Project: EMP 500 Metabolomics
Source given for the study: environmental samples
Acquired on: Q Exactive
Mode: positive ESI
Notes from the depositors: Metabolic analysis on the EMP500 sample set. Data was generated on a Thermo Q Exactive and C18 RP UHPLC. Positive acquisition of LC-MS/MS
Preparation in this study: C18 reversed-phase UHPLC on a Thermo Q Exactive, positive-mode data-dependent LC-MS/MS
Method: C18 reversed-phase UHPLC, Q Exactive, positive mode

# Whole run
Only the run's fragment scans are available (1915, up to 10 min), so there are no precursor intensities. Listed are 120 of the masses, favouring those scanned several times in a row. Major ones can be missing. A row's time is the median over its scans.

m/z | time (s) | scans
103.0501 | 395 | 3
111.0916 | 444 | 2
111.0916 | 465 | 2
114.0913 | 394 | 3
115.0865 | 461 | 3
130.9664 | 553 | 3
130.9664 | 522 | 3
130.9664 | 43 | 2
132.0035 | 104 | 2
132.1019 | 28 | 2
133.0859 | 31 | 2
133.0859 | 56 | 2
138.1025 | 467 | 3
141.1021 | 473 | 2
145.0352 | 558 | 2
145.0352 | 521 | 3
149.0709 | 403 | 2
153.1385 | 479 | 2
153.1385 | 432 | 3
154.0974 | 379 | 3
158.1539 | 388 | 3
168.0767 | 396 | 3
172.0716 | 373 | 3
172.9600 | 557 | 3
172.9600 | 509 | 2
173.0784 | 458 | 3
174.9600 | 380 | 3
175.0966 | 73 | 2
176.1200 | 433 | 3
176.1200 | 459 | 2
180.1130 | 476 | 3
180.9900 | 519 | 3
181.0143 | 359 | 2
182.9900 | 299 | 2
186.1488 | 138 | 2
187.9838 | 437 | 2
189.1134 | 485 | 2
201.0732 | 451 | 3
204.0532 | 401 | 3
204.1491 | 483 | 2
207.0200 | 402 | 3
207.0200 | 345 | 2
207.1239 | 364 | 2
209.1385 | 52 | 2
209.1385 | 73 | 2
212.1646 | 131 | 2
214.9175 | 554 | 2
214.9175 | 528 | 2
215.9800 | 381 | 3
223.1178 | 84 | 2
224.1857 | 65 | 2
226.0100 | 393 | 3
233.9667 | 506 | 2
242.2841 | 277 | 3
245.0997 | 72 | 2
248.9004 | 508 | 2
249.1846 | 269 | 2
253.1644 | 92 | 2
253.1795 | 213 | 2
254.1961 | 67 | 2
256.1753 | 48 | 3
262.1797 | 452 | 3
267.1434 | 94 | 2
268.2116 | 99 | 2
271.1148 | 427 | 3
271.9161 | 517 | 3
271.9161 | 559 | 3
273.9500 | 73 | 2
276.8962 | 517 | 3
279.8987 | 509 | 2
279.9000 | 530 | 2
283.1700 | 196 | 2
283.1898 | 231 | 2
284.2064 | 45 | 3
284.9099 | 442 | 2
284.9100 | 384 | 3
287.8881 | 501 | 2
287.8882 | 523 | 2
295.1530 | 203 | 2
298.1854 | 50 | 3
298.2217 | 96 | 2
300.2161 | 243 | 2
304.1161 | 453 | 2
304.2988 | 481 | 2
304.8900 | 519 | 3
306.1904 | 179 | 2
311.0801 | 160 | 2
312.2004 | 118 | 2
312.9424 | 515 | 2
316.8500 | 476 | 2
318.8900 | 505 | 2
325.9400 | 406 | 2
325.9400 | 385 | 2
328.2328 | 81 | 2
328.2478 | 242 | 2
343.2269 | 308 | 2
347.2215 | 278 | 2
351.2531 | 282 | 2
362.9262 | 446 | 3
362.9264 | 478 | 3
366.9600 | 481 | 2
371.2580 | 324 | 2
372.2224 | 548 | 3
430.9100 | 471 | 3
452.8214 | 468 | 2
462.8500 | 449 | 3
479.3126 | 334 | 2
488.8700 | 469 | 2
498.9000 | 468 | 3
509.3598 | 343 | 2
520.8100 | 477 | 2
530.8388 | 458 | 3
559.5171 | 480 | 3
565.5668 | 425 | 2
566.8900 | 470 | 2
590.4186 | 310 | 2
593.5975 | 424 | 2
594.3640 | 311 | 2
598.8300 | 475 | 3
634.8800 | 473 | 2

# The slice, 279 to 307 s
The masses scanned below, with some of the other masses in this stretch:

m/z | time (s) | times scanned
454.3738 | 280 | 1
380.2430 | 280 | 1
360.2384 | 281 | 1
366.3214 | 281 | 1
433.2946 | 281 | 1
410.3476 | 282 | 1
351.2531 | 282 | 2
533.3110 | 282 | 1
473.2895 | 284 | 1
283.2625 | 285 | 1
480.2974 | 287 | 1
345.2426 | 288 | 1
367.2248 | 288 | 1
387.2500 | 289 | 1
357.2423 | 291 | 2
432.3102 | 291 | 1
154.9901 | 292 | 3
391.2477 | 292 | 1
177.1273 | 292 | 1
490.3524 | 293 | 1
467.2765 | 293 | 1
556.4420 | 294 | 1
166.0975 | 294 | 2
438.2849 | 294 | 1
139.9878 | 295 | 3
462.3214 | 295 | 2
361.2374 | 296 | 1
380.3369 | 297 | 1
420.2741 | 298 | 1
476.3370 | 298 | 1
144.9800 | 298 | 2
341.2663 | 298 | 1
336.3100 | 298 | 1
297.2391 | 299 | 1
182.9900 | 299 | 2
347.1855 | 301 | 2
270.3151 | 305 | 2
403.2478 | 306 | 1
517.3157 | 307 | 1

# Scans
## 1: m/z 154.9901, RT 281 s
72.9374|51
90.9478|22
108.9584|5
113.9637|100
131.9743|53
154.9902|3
Reads as inorganic or metal-containing ion.

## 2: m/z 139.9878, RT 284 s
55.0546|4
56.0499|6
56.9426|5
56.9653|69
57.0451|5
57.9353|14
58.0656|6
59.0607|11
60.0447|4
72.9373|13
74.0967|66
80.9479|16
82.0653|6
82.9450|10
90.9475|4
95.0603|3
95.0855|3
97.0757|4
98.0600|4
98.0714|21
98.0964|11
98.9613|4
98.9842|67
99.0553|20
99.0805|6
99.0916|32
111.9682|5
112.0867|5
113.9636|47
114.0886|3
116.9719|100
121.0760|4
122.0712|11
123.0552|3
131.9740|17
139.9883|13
Reads as inorganic or metal-containing ion.

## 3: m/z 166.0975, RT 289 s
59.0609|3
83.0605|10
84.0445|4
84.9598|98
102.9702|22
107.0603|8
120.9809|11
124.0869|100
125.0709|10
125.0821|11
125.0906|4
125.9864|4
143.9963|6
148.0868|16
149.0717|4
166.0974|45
Best ion formula, uncertain: C8H12N3O+.

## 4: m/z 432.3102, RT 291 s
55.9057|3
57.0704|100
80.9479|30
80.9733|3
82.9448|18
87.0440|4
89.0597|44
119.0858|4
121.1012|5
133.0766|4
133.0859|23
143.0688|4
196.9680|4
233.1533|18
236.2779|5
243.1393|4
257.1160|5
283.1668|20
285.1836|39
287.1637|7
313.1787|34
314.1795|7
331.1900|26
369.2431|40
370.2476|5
Likely formula C26H38O4 ([M+NH4]+, ion C26H42NO4+).
Peak formulas, by exact mass: 57.0704 C4H9+ | 87.0440 C4H7O2+ | 121.1012 C9H13+ | 233.1533 C15H21O2+ | 287.1637 C18H23O3+ | 331.1900 C20H27O4+ | 369.2431 C24H33O3+

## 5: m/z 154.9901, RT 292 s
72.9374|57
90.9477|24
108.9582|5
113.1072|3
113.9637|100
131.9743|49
Reads as inorganic or metal-containing ion.

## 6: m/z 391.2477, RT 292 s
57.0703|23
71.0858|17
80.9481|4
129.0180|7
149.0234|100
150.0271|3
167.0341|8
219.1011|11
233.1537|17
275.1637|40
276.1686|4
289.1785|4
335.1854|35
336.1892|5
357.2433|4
Likely formula C23H34O5 ([M+H]+, ion C23H35O5+).
Peak formulas, by exact mass: 57.0703 C4H9+ | 71.0858 C5H11+ | 129.0180 C5H5O4+ | 149.0234 C8H5O3+ | 167.0341 C8H7O4+ | 219.1011 C13H15O3+ | 233.1537 C15H21O2+ | 275.1637 C17H23O3+ | 335.1854 C19H27O5+

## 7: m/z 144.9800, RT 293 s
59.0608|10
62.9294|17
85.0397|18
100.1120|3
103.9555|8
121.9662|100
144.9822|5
No confident formula. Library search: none.

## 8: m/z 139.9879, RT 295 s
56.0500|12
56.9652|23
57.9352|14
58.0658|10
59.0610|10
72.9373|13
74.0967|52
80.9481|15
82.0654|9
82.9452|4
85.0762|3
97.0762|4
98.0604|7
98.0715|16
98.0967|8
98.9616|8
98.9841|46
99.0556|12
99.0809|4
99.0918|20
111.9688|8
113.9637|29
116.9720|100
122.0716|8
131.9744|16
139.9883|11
Reads as inorganic or metal-containing ion. A better scan would help confirm this.

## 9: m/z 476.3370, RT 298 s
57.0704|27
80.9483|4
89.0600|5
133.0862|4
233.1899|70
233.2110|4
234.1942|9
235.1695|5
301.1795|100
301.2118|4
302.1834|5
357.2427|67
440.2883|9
Best ion formula, uncertain: C28H46NO5+. A better scan would help confirm this.
Peak formulas, by exact mass: 57.0704 C4H9+ | 233.1899 C16H25O+ | 235.1695 C15H23O2+ | 301.1795 C19H25O3+ | 357.2427 C23H33O3+

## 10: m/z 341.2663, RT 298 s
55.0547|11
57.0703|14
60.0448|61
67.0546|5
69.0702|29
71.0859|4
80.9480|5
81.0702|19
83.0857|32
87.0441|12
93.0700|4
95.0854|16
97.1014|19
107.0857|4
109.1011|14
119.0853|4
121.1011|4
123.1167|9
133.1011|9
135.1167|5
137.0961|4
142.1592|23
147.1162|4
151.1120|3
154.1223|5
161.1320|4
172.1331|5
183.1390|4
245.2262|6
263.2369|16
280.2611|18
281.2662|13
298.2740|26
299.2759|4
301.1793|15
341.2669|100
The ion is C18H38NaO4+. Another ion of the same compound would help confirm this.
Peak formulas, by exact mass: 55.0547 C4H7+ | 57.0703 C4H9+ | 67.0546 C5H7+ | 69.0702 C5H9+ | 71.0859 C5H11+ | 81.0702 C6H9+ | 83.0857 C6H11+ | 87.0441 C4H7O2+ | 93.0700 C7H9+ | 95.0854 C7H11+ | 97.1014 C7H13+ | 107.0857 C8H11+ | 109.1011 C8H13+ | 119.0853 C9H11+ | 121.1011 C9H13+ | 123.1167 C9H15+ | 133.1011 C10H13+ | 135.1167 C10H15+ | 137.0961 C9H13O+ | 147.1162 C11H15+ | 151.1120 C10H15O+ | 161.1320 C12H17+ | 183.1390 C11H19O2+ | 245.2262 C18H29+ | 263.2369 C18H31O+ | 341.2669 C18H38NaO4+ precursor

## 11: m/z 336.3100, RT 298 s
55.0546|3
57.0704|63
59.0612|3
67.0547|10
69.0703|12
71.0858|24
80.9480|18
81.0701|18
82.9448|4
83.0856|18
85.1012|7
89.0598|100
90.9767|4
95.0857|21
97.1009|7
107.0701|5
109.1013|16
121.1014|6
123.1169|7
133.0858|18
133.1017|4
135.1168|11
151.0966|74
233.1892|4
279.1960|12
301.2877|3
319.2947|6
Likely Triethylene Glycol Monododecyl Ether, CCCCCCCCCCCCOCCOCCOCCO or a close isomer (C18H38O4, [M+NH4]+).
Peak formulas, by exact mass: 57.0704 C4H9+ | 67.0547 C5H7+ | 69.0703 C5H9+ | 71.0858 C5H11+ | 81.0701 C6H9+ | 83.0856 C6H11+ | 85.1012 C6H13+ | 95.0857 C7H11+ | 97.1009 C7H13+ | 107.0701 C4H11O3+ | 109.1013 C8H13+ | 121.1014 C9H13+ | 123.1169 C9H15+ | 133.1017 C10H13+ | 135.1168 C10H15+ | 151.0966 C6H15O4+

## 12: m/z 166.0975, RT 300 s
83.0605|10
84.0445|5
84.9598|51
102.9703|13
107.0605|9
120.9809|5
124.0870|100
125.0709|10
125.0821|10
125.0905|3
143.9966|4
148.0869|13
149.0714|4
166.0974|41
Best ion formula, uncertain: C8H12N3O+.
Peak formulas, by exact mass: 83.0605 C4H7N2+ | 84.0445 C4H6NO+ | 107.0605 C6H7N2+ | 124.0870 C6H10N3+ | 125.0709 C6H9N2O+ | 148.0869 C8H10N3+ | 149.0714 C8H9N2O+ | 166.0974 C8H12N3O+ precursor
Possible structures for C8H11N3O [M+H]+ (probability): 0.04 N-(4,6-dimethylpyrimidin-2-yl)acetamide, CC(=O)Nc1nc(C)cc(C)n1 | 0.03 1-(4,6-dimethyl-1,3,5-triazin-2-yl)propan-2-one, CC(=O)Cc1nc(C)nc(C)n1 | 0.03 N-(2,6-dimethylpyrimidin-4-yl)acetamide, CC(=O)Nc1cc(C)nc(C)n1 (in silico) | 0.90 other

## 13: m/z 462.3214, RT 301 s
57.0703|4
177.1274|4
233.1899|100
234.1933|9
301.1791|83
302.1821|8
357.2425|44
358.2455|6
Best ion formula, uncertain: C27H44NO5+.
Peak formulas, by exact mass: 177.1274 C12H17O+ | 233.1899 C16H25O+ | 301.1791 C19H25O3+ | 357.2425 C23H33O3+

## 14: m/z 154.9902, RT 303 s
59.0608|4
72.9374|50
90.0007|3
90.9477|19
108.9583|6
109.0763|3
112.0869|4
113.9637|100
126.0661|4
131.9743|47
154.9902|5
Reads as inorganic or metal-containing ion.

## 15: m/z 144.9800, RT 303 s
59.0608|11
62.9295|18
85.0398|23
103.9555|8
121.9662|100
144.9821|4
Reads as inorganic or metal-containing ion. A better scan would help confirm this.

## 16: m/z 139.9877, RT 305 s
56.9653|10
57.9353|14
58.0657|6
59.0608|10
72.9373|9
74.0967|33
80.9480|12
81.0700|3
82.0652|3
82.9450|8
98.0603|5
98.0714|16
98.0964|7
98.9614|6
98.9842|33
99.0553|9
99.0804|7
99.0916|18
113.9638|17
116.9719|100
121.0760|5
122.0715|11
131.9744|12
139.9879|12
Reads as inorganic or metal-containing ion. A better scan would help confirm this.

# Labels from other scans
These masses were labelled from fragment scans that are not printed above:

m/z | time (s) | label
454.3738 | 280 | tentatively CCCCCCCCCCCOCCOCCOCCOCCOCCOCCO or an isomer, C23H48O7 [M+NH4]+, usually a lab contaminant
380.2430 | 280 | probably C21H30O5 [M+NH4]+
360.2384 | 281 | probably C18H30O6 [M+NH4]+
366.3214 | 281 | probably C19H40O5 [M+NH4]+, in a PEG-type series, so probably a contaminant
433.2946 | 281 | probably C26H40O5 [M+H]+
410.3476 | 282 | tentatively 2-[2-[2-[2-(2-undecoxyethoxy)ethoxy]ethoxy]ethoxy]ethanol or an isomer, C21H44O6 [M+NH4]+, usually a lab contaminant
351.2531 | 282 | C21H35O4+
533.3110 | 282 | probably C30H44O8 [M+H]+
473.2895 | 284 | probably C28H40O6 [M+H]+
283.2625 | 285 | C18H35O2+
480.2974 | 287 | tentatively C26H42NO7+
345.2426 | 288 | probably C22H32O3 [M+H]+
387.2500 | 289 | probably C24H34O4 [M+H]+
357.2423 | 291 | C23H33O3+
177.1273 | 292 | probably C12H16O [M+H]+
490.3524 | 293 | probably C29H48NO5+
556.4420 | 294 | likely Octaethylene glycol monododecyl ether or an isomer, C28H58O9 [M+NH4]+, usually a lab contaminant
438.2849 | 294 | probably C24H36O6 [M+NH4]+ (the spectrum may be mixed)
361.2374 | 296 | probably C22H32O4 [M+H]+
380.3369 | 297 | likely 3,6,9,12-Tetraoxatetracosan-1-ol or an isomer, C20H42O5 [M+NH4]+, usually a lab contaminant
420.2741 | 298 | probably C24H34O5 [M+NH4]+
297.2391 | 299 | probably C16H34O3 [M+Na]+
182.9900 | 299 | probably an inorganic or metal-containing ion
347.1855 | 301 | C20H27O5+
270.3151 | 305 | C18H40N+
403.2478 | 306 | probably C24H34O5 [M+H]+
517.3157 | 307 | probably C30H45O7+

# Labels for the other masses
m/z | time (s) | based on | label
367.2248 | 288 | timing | probably [M+Na]+ of the molecule that gives 345.2426 (C22H32O3)
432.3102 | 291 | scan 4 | probably C26H38O4 [M+NH4]+
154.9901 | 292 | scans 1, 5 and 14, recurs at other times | probably an inorganic or metal-containing ion (perhaps background, or a peak's tail)
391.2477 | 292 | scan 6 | probably C23H34O5 [M+H]+
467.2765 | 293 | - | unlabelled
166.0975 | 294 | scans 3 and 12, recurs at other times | tentatively C8H12N3O+ (perhaps background, or a peak's tail)
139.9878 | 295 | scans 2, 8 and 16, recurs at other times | probably an inorganic or metal-containing ion (perhaps background, or a peak's tail)
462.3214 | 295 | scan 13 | tentatively C27H44NO5+
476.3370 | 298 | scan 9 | tentatively C28H46NO5+
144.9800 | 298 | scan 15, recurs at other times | probably an inorganic or metal-containing ion (perhaps background, or a peak's tail)
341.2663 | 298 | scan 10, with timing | probably [M+Na]+ of the molecule that gives 336.3100 (likely Triethylene Glycol Monododecyl Ether or an isomer), usually a lab contaminant
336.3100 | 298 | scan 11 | likely Triethylene Glycol Monododecyl Ether or an isomer, C18H38O4 [M+NH4]+, usually a lab contaminant

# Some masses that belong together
- At 288 s, 2 masses probably come from one molecule, C22H32O3: 345.2426 [M+H]+ and 367.2248 [M+Na]+.
- At 298 s, 2 masses probably come from one molecule, likely Triethylene Glycol Monododecyl Ether or an isomer (C18H38O4), usually a lab contaminant: 336.3100 [M+NH4]+ and 341.2663 [M+Na]+.